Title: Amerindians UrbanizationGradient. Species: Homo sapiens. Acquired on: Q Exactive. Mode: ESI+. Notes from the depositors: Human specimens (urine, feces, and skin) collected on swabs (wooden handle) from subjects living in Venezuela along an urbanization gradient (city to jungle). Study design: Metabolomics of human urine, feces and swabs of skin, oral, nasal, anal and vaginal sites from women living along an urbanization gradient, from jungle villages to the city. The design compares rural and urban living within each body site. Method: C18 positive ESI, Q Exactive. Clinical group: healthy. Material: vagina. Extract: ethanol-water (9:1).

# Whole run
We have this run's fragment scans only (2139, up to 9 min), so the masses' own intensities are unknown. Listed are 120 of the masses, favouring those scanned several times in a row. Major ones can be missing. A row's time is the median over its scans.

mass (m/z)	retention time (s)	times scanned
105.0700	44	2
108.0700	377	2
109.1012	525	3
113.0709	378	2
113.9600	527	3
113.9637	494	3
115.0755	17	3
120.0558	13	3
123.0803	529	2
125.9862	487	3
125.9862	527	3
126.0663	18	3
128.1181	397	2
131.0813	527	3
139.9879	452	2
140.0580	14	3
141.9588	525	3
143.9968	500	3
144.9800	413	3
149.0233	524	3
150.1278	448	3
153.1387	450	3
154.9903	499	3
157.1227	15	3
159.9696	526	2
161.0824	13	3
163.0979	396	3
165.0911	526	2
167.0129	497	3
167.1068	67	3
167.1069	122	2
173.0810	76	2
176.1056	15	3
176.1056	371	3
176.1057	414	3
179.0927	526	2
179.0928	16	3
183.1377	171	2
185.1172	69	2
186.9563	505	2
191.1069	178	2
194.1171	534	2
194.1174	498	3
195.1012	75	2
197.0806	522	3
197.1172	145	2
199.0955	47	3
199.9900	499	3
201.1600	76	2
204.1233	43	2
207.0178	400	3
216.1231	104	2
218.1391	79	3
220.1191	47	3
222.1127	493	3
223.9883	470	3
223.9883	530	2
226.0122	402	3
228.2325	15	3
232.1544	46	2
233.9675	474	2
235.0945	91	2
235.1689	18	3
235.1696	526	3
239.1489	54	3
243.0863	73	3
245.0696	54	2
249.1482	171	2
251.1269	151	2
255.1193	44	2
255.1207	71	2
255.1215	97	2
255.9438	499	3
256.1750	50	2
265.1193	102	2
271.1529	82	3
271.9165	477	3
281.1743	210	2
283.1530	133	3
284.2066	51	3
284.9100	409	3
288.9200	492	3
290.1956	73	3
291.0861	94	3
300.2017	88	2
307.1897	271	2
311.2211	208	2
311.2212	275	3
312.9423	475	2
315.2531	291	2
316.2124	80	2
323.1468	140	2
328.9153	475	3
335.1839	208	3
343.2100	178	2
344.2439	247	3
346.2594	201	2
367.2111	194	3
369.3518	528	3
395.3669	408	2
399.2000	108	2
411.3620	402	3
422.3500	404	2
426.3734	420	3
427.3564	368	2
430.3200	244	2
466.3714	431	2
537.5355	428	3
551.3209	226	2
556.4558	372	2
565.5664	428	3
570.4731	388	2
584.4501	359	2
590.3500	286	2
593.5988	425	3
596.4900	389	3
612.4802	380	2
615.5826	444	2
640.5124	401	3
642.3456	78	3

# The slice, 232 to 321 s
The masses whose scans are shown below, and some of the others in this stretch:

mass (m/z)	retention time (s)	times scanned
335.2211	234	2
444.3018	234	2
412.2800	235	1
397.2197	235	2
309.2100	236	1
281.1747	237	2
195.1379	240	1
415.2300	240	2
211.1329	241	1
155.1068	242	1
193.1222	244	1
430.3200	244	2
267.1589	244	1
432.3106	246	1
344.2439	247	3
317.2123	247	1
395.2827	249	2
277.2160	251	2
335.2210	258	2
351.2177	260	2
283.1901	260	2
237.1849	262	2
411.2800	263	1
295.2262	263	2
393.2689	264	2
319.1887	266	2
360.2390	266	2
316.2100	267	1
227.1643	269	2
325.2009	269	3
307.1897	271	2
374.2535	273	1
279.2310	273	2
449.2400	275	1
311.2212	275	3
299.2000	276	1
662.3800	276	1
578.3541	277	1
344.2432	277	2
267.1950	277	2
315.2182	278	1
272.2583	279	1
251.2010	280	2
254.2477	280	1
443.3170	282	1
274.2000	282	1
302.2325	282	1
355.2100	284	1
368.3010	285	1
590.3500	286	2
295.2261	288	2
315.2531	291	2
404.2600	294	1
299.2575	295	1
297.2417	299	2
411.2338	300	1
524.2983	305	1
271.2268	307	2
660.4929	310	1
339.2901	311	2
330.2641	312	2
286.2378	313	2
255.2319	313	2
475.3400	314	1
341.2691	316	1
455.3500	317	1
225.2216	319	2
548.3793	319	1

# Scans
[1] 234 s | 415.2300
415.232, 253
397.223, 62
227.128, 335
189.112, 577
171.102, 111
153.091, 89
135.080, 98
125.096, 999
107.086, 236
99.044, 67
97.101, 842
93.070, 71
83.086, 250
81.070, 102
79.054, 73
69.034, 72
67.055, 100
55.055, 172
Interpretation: Composition C21H35O8+; not identified further. (p = 0.94).
Annotated peaks:
m/z 415.232 C21H35O8+ (precursor)
m/z 397.223 C21H33O7+ loss of H2O
m/z 227.128 C12H19O4+
m/z 189.112 C9H17O4+
m/z 171.102 C9H15O3+
m/z 153.091 C9H13O2+
m/z 107.086 C8H11+
m/z 99.044 C5H7O2+
m/z 97.101 C7H13+
m/z 93.070 C7H9+
m/z 83.086 C6H11+
m/z 81.070 C6H9+
m/z 79.054 C6H7+
m/z 69.034 C4H5O+
m/z 67.055 C5H7+
m/z 55.055 C4H7+

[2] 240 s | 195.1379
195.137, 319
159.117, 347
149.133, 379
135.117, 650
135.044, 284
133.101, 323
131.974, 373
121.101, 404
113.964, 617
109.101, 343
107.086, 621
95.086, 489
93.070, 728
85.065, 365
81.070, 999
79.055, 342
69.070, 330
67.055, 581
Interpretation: Composition C12H19O2+; not identified further. (p = 1.00).
Annotated peaks:
m/z 195.137 C12H19O2+ (precursor)
m/z 159.117 C12H15+ loss of 2 H2O
m/z 149.133 C11H17+ loss of CH2O2
m/z 135.117 C10H15+ loss of C2H4O2
m/z 109.101 C8H13+ loss of C4H6O2
m/z 107.086 C8H11+ loss of C4H8O2
m/z 95.086 C7H11+
m/z 93.070 C7H9+
m/z 85.065 C5H9O+
m/z 81.070 C6H9+
m/z 79.055 C6H7+
m/z 69.070 C5H9+
m/z 67.055 C5H7+

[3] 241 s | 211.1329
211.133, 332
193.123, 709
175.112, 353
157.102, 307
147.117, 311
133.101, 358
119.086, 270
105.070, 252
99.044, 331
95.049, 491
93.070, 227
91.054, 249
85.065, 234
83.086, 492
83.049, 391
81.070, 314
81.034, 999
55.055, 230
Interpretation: Composition C12H19O3+; not identified further. (p = 1.00).
Annotated peaks:
m/z 211.133 C12H19O3+ (precursor)
m/z 193.123 C12H17O2+ loss of H2O
m/z 175.112 C12H15O+ loss of 2 H2O
m/z 157.102 C12H13+ loss of 3 H2O
m/z 147.117 C11H15+ loss of CH2O2 + H2O
m/z 119.086 C9H11+ loss of C3H8O3
m/z 105.070 C8H9+
m/z 99.044 C5H7O2+
m/z 95.049 C6H7O+
m/z 93.070 C7H9+
m/z 91.054 C7H7+
m/z 85.065 C5H9O+
m/z 83.086 C6H11+
m/z 83.049 C5H7O+
m/z 81.070 C6H9+
m/z 81.034 C5H5O+
m/z 55.055 C4H7+

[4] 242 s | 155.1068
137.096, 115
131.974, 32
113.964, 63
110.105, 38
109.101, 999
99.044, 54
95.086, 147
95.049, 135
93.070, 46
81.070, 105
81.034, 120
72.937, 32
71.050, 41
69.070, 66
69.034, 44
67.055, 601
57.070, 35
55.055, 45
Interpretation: Composition C9H15O2+; not identified further. (p = 1.00).
Annotated peaks:
m/z 137.096 C9H13O+ loss of H2O
m/z 109.101 C8H13+ loss of CH2O2
m/z 99.044 C5H7O2+ loss of C4H8
m/z 95.086 C7H11+ loss of C2H4O2
m/z 95.049 C6H7O+ loss of C3H8O
m/z 93.070 C7H9+ loss of C2H6O2
m/z 81.070 C6H9+ loss of C3H6O2
m/z 81.034 C5H5O+ loss of C4H10O
m/z 71.050 C4H7O+ loss of C5H8O
m/z 69.070 C5H9+ loss of C4H6O2
m/z 69.034 C4H5O+ loss of C5H10O
m/z 67.055 C5H7+ loss of C4H8O2
m/z 55.055 C4H7+

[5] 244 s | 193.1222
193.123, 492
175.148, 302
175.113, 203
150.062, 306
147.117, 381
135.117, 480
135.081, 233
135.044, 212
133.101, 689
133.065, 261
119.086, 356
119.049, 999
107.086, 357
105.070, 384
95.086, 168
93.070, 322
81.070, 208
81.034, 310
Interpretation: Composition C12H17O2+; not identified further. (p = 0.99).
Annotated peaks:
m/z 193.123 C12H17O2+ (precursor)
m/z 175.113 C12H15O+ loss of H2O
m/z 147.117 C11H15+ loss of CH2O2
m/z 135.117 C10H15+ loss of C2H2O2
m/z 135.044 C8H7O2+ loss of C4H10
m/z 133.065 C9H9O+ loss of C3H8O
m/z 119.086 C9H11+ loss of C3H6O2
m/z 119.049 C8H7O+ loss of C4H10O
m/z 107.086 C8H11+ loss of C4H6O2
m/z 105.070 C8H9+ loss of C4H8O2
m/z 95.086 C7H11+ loss of C5H6O2
m/z 93.070 C7H9+
m/z 81.070 C6H9+
m/z 81.034 C5H5O+

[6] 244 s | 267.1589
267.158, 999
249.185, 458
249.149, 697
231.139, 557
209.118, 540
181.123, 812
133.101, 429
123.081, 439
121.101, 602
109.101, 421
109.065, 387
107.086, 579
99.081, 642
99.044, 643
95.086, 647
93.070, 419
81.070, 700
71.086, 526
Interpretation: Composition C15H23O4+; not identified further. (p = 1.00).
Annotated peaks:
m/z 267.158 C15H23O4+ (precursor)
m/z 249.149 C15H21O3+ loss of H2O
m/z 231.139 C15H19O2+ loss of 2 H2O
m/z 209.118 C12H17O3+ loss of C3H6O
m/z 181.123 C11H17O2+ loss of C4H6O2
m/z 109.101 C8H13+
m/z 109.065 C7H9O+
m/z 107.086 C8H11+
m/z 99.081 C6H11O+
m/z 99.044 C5H7O2+
m/z 95.086 C7H11+
m/z 93.070 C7H9+
m/z 81.070 C6H9+
m/z 71.086 C5H11+

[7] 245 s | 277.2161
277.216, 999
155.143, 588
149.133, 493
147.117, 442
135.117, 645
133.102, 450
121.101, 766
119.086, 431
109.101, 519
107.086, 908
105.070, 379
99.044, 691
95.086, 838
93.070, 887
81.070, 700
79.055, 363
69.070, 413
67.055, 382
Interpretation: Composition C18H29O2+; not identified further. (p = 1.00).
Annotated peaks:
m/z 277.216 C18H29O2+ (precursor)
m/z 155.143 C10H19O+
m/z 149.133 C11H17+
m/z 147.117 C11H15+
m/z 135.117 C10H15+
m/z 119.086 C9H11+
m/z 109.101 C8H13+
m/z 107.086 C8H11+
m/z 105.070 C8H9+
m/z 99.044 C5H7O2+
m/z 95.086 C7H11+
m/z 93.070 C7H9+
m/z 81.070 C6H9+
m/z 79.055 C6H7+
m/z 69.070 C5H9+
m/z 67.055 C5H7+

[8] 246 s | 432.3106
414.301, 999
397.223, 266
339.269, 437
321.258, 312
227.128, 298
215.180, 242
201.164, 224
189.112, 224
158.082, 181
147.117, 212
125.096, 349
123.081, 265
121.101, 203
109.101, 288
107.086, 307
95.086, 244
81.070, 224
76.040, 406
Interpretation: [M+H-H2O]+ of C26H43NO5; probably glycodeoxycholic acid, CC(CCC(=O)NCC(=O)O)C1CCC2C3CCC4CC(O)CCC4(C)C3CC(O)C12C or a near isomer. (p = 0.83). Class: Steroids and steroid derivatives.
Candidates for C26H43NO5 [M+H-H2O]+, with the chance of each:
glycodeoxycholic acid, CC(CCC(=O)NCC(=O)O)C1CCC2C3CCC4CC(O)CCC4(C)C3CC(O)C12C: 46%
Glycoursodeoxycholic acid, CC(CCC(=O)NCC(=O)O)C1CCC2C3C(O)CC4CC(O)CCC4(C)C3CCC12C: 12%
none of these: 42%
Annotated peaks:
m/z 414.301 C26H40NO3+ loss of H2O
m/z 339.269 C24H35O+ loss of C2H7NO3
m/z 321.258 C24H33+
m/z 227.128 C12H19O4+
m/z 215.180 C16H23+
m/z 201.164 C15H21+
m/z 189.112 C9H17O4+
m/z 158.082 C7H12NO3+
m/z 147.117 C11H15+
m/z 109.101 C8H13+
m/z 107.086 C8H11+
m/z 95.086 C7H11+
m/z 81.070 C6H9+
m/z 76.040 C2H6NO2+

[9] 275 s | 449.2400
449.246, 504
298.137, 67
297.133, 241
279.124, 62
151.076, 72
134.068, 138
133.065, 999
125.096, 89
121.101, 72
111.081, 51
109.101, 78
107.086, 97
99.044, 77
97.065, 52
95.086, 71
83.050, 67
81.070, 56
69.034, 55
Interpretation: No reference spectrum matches. Formula: undetermined. By mass alone: 111.081 C7H11O+, 109.101 C8H13+, 107.086 C8H11+, 95.086 C7H11+, 83.050 C5H7O+, 81.070 C6H9+, 69.034 C4H5O+.

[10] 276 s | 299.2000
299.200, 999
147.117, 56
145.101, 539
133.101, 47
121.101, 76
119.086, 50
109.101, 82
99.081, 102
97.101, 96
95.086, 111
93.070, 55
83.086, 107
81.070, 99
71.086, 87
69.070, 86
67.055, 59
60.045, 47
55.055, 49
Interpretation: Composition C20H27O2+; not identified further. (p = 1.00).
Annotated peaks:
m/z 299.200 C20H27O2+ (precursor)
m/z 147.117 C11H15+
m/z 145.101 C11H13+
m/z 119.086 C9H11+
m/z 109.101 C8H13+
m/z 99.081 C6H11O+
m/z 97.101 C7H13+
m/z 95.086 C7H11+
m/z 93.070 C7H9+
m/z 83.086 C6H11+
m/z 81.070 C6H9+
m/z 71.086 C5H11+
m/z 69.070 C5H9+
m/z 67.055 C5H7+
m/z 55.055 C4H7+

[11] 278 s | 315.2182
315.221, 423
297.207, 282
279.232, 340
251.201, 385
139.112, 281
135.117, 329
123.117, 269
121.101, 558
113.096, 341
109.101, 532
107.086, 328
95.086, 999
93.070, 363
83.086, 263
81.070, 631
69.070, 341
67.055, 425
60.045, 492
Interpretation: Composition C17H31O5+; not identified further. Another ion of the same compound would help confirm this. (p = 0.94).
Annotated peaks:
m/z 315.221 C17H31O5+ (precursor)
m/z 297.207 C17H29O4+ loss of H2O
m/z 251.201 C16H27O2+ loss of CH2O2 + H2O
m/z 139.112 C9H15O+
m/z 135.117 C10H15+
m/z 123.117 C9H15+
m/z 113.096 C7H13O+
m/z 109.101 C8H13+
m/z 107.086 C8H11+
m/z 95.086 C7H11+
m/z 93.070 C7H9+
m/z 83.086 C6H11+
m/z 81.070 C6H9+
m/z 69.070 C5H9+
m/z 67.055 C5H7+

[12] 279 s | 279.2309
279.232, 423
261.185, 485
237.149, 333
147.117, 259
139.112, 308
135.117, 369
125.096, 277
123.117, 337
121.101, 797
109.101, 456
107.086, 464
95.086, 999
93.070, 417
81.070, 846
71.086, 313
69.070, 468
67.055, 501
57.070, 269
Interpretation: Composition C18H31O2+; not identified further. (p = 1.00). Class: Fatty Acyls.
Annotated peaks:
m/z 279.232 C18H31O2+ (precursor)
m/z 147.117 C11H15+
m/z 139.112 C9H15O+
m/z 135.117 C10H15+
m/z 123.117 C9H15+
m/z 109.101 C8H13+
m/z 107.086 C8H11+
m/z 95.086 C7H11+
m/z 93.070 C7H9+
m/z 81.070 C6H9+
m/z 71.086 C5H11+
m/z 69.070 C5H9+
m/z 67.055 C5H7+
m/z 57.070 C4H9+

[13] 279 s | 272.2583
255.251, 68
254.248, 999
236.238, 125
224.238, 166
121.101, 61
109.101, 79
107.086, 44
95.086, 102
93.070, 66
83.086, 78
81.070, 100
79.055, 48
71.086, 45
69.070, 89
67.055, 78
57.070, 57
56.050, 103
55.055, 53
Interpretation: Level 3: related to SPB 17:1;O2, with -CH2 (-14.0157 Da). So [M+H]+ of C16H33NO2. Reads as one CH2 fewer (demethylated form or lower homolog). Treat the relationship as a lead only.
Annotated peaks:
m/z 254.248 C16H32NO+ loss of H2O
m/z 236.238 C16H30N+ loss of 2 H2O
m/z 224.238 C15H30N+ loss of CH4O2
m/z 109.101 C8H13+
m/z 107.086 C8H11+
m/z 95.086 C7H11+
m/z 93.070 C7H9+
m/z 83.086 C6H11+
m/z 81.070 C6H9+
m/z 79.055 C6H7+
m/z 71.086 C5H11+
m/z 69.070 C5H9+
m/z 67.055 C5H7+
m/z 57.070 C4H9+
m/z 56.050 C3H6N+
m/z 55.055 C4H7+

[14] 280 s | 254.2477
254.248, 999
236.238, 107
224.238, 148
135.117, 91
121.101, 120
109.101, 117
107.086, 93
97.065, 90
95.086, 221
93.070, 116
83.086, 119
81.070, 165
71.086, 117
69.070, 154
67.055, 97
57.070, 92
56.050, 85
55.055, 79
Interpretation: Comes out with scan 13, and together they fit one molecule, C16H33NO2, as [M+H]+ there and [M+H-H2O]+ here. So this ion is probably C16H32NO+.
Annotated peaks:
m/z 254.248 C16H32NO+ (precursor)
m/z 236.238 C16H30N+ loss of H2O
m/z 224.238 C15H30N+ loss of CH2O
m/z 135.117 C10H15+
m/z 109.101 C8H13+
m/z 107.086 C8H11+
m/z 97.065 C6H9O+
m/z 95.086 C7H11+
m/z 93.070 C7H9+
m/z 83.086 C6H11+
m/z 81.070 C6H9+
m/z 71.086 C5H11+
m/z 69.070 C5H9+
m/z 67.055 C5H7+
m/z 57.070 C4H9+
m/z 56.050 C3H6N+
m/z 55.055 C4H7+

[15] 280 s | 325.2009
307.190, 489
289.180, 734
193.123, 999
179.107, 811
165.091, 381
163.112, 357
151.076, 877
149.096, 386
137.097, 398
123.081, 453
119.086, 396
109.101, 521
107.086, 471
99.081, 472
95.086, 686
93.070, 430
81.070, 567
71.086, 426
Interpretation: Composition C18H29O5+; not identified further. (p = 0.93).
Annotated peaks:
m/z 307.190 C18H27O4+ loss of H2O
m/z 289.180 C18H25O3+ loss of 2 H2O
m/z 193.123 C12H17O2+
m/z 179.107 C11H15O2+
m/z 165.091 C10H13O2+
m/z 163.112 C11H15O+
m/z 151.076 C9H11O2+
m/z 149.096 C10H13O+
m/z 137.097 C9H13O+
m/z 119.086 C9H11+
m/z 109.101 C8H13+
m/z 107.086 C8H11+
m/z 99.081 C6H11O+
m/z 95.086 C7H11+
m/z 93.070 C7H9+
m/z 81.070 C6H9+
m/z 71.086 C5H11+

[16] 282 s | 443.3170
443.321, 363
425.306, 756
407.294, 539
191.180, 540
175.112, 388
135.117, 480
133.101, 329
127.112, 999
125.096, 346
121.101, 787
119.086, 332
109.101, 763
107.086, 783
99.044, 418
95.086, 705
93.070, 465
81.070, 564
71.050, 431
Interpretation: Composition C28H43O4+; not identified further. (p = 1.00).
Annotated peaks:
m/z 443.321 C28H43O4+ (precursor)
m/z 425.306 C28H41O3+ loss of H2O
m/z 407.294 C28H39O2+ loss of 2 H2O
m/z 191.180 C14H23+
m/z 175.112 C12H15O+
m/z 135.117 C10H15+
m/z 127.112 C8H15O+
m/z 119.086 C9H11+
m/z 109.101 C8H13+
m/z 107.086 C8H11+
m/z 99.044 C5H7O2+
m/z 95.086 C7H11+
m/z 93.070 C7H9+
m/z 81.070 C6H9+
m/z 71.050 C4H7O+

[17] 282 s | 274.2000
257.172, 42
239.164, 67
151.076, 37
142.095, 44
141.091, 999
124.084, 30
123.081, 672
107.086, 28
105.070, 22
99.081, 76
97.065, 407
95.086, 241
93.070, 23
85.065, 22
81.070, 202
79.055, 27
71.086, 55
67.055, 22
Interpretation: Likely formula C14H24O4 ([M+NH4]+, ion C14H28NO4+). (p = 0.99).
Annotated peaks:
m/z 239.164 C14H23O3+ loss of H2O + NH3
m/z 141.091 C8H13O2+
m/z 99.081 C6H11O+
m/z 97.065 C6H9O+
m/z 95.086 C7H11+
m/z 81.070 C6H9+
m/z 71.086 C5H11+

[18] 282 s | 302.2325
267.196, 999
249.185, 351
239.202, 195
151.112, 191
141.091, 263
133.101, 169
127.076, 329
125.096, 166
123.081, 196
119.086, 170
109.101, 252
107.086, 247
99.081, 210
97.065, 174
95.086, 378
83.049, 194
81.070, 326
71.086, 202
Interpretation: Likely formula C16H28O4 ([M+NH4]+, ion C16H32NO4+). (p = 0.97).
Annotated peaks:
m/z 267.196 C16H27O3+ loss of H2O + NH3
m/z 249.185 C16H25O2+ loss of 2 H2O + NH3
m/z 239.202 C15H27O2+ loss of CH5NO2
m/z 151.112 C10H15O+
m/z 141.091 C8H13O2+
m/z 127.076 C7H11O2+
m/z 119.086 C9H11+
m/z 109.101 C8H13+
m/z 107.086 C8H11+
m/z 99.081 C6H11O+
m/z 97.065 C6H9O+
m/z 95.086 C7H11+
m/z 83.049 C5H7O+
m/z 81.070 C6H9+
m/z 71.086 C5H11+

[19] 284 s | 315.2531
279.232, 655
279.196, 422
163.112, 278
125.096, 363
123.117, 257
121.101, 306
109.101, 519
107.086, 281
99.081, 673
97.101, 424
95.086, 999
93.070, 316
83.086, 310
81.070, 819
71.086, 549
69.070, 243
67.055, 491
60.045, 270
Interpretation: Likely formula C18H34O4 ([M+H]+, ion C18H35O4+). (p = 0.96). Class: Fatty Acyls.
Annotated peaks:
m/z 279.232 C18H31O2+ loss of 2 H2O
m/z 163.112 C11H15O+
m/z 123.117 C9H15+
m/z 109.101 C8H13+
m/z 107.086 C8H11+
m/z 99.081 C6H11O+
m/z 97.101 C7H13+
m/z 95.086 C7H11+
m/z 93.070 C7H9+
m/z 83.086 C6H11+
m/z 81.070 C6H9+
m/z 71.086 C5H11+
m/z 69.070 C5H9+
m/z 67.055 C5H7+

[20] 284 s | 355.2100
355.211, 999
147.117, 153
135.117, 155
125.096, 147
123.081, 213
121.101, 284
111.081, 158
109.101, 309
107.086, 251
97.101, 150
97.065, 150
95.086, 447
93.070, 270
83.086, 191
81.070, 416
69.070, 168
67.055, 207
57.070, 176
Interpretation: Formula only (level 4): C19H30O6, [M+H]+.
Annotated peaks:
m/z 355.211 C19H31O6+ (precursor)
m/z 147.117 C11H15+
m/z 135.117 C10H15+
m/z 111.081 C7H11O+
m/z 109.101 C8H13+
m/z 107.086 C8H11+
m/z 97.101 C7H13+
m/z 97.065 C6H9O+
m/z 95.086 C7H11+
m/z 93.070 C7H9+
m/z 83.086 C6H11+
m/z 81.070 C6H9+
m/z 69.070 C5H9+
m/z 67.055 C5H7+
m/z 57.070 C4H9+

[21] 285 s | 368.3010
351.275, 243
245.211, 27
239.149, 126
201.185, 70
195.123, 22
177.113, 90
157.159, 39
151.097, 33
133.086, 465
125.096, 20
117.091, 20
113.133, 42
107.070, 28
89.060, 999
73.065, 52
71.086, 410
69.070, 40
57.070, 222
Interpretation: Likely formula C18H38O6 ([M+NH4]+, ion C18H42NO6+). (p = 1.00). Class: Organooxygen compounds.
Candidates for C18H38O6 [M+NH4]+, with the chance of each:
3,6,9,12,15-Pentaoxatricosan-1-ol, CCCCCCCCOCCOCCOCCOCCOCCO: 29%
CCC(C)CCCCOCCOCCOCCOCCOCCO: 11%
none of these: 60%
Annotated peaks:
m/z 351.275 C18H39O6+ loss of NH3
m/z 239.149 C10H23O6+
m/z 201.185 C12H25O2+
m/z 177.113 C8H17O4+
m/z 113.133 C8H17+
m/z 89.060 C4H9O2+
m/z 73.065 C4H9O+
m/z 71.086 C5H11+
m/z 57.070 C4H9+

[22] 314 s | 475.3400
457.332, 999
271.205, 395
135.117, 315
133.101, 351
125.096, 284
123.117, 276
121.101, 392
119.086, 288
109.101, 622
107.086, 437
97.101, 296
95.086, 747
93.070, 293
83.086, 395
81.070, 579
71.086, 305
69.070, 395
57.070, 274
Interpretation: Ion formula probably C29H47O5+. (p = 0.86). Class: Prenol lipids. A better scan would help confirm this.
Annotated peaks:
m/z 457.332 C29H45O4+ loss of H2O
m/z 271.205 C19H27O+
m/z 135.117 C10H15+
m/z 123.117 C9H15+
m/z 119.086 C9H11+
m/z 109.101 C8H13+
m/z 107.086 C8H11+
m/z 97.101 C7H13+
m/z 95.086 C7H11+
m/z 93.070 C7H9+
m/z 83.086 C6H11+
m/z 81.070 C6H9+
m/z 71.086 C5H11+
m/z 69.070 C5H9+
m/z 57.070 C4H9+

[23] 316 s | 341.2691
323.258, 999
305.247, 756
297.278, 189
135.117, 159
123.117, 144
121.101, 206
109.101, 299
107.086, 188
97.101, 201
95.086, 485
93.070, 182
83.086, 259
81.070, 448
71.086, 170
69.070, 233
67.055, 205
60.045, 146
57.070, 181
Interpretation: Composition C20H37O4+; not identified further. (p = 1.00).
Annotated peaks:
m/z 323.258 C20H35O3+ loss of H2O
m/z 305.247 C20H33O2+ loss of 2 H2O
m/z 297.278 C19H37O2+ loss of CO2
m/z 135.117 C10H15+
m/z 123.117 C9H15+
m/z 109.101 C8H13+
m/z 107.086 C8H11+
m/z 97.101 C7H13+
m/z 95.086 C7H11+
m/z 93.070 C7H9+
m/z 83.086 C6H11+
m/z 81.070 C6H9+
m/z 71.086 C5H11+
m/z 69.070 C5H9+
m/z 67.055 C5H7+
m/z 57.070 C4H9+

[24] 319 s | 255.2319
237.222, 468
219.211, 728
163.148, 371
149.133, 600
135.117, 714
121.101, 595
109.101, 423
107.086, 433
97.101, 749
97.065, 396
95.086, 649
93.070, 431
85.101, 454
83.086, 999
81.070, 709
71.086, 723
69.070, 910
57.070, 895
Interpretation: Composition C16H31O2+; not identified further. (p = 1.00). Class: Fatty Acyls.
Annotated peaks:
m/z 237.222 C16H29O+ loss of H2O
m/z 219.211 C16H27+ loss of 2 H2O
m/z 135.117 C10H15+
m/z 109.101 C8H13+
m/z 107.086 C8H11+
m/z 97.101 C7H13+
m/z 97.065 C6H9O+
m/z 95.086 C7H11+
m/z 93.070 C7H9+
m/z 85.101 C6H13+
m/z 83.086 C6H11+
m/z 81.070 C6H9+
m/z 71.086 C5H11+
m/z 69.070 C5H9+
m/z 57.070 C4H9+

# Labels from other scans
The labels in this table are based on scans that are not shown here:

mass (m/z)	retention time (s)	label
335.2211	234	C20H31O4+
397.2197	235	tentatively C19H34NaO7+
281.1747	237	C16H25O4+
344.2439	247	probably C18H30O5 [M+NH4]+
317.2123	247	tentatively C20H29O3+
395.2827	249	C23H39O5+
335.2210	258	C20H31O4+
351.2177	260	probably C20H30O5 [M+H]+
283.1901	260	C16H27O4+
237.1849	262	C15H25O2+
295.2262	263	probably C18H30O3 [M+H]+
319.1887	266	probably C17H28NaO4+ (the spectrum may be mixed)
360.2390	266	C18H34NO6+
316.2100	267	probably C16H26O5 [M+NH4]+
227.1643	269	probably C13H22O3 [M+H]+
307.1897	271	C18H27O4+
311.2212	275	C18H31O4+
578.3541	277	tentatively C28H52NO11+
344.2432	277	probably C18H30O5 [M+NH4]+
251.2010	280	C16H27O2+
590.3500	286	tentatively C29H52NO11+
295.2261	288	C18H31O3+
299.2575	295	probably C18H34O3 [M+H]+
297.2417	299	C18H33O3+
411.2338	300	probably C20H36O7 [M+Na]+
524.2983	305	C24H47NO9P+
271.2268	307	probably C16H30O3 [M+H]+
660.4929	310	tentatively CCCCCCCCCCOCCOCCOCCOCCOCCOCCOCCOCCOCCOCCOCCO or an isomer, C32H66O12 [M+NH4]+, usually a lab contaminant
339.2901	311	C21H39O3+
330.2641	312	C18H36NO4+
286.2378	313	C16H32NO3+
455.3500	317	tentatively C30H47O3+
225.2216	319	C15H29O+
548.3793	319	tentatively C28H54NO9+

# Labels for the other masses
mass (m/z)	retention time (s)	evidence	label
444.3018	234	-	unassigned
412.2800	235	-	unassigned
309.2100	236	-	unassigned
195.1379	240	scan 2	C12H19O2+
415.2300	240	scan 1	C21H35O8+
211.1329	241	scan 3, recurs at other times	C12H19O3+ (perhaps background, or a peak's tail)
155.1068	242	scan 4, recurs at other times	C9H15O2+ (perhaps background, or a peak's tail)
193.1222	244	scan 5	C12H17O2+
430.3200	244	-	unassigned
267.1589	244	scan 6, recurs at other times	C15H23O4+ (perhaps background, or a peak's tail)
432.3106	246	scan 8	likely glycodeoxycholic acid or an isomer, C26H43NO5 [M+H-H2O]+
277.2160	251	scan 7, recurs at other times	C18H29O2+ (perhaps background, or a peak's tail)
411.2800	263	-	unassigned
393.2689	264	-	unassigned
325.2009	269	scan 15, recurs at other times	C18H29O5+ (perhaps background, or a peak's tail)
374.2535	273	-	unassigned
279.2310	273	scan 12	C18H31O2+
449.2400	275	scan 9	unassigned
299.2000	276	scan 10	C20H27O2+
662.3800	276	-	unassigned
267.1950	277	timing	probably [M+H-H2O]+ of the molecule that gives 302.2325 (C16H28O4)
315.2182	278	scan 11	probably C17H31O5+
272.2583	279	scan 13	probably C16H33NO2 [M+H]+
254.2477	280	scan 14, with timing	probably [M+H-H2O]+ of the molecule that gives 272.2583 (C16H33NO2)
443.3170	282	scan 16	C28H43O4+
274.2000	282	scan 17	probably C14H24O4 [M+NH4]+
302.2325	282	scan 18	probably C16H28O4 [M+NH4]+
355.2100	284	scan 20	probably C19H30O6 [M+H]+
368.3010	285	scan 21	probably C18H38O6 [M+NH4]+, in a PEG-type series, so probably a contaminant
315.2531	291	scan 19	probably C18H34O4 [M+H]+
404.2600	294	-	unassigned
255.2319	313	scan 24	C16H31O2+
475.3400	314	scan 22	tentatively C29H47O5+
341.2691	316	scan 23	C20H37O4+

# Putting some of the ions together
- At 279 s, 2 masses probably come from one molecule, C16H33NO2: 272.2583 [M+H]+ and 254.2477 [M+H-H2O]+.
- At 282 s, 2 masses probably come from one molecule, C16H28O4: 302.2325 [M+NH4]+ and 267.1950 [M+H-H2O]+.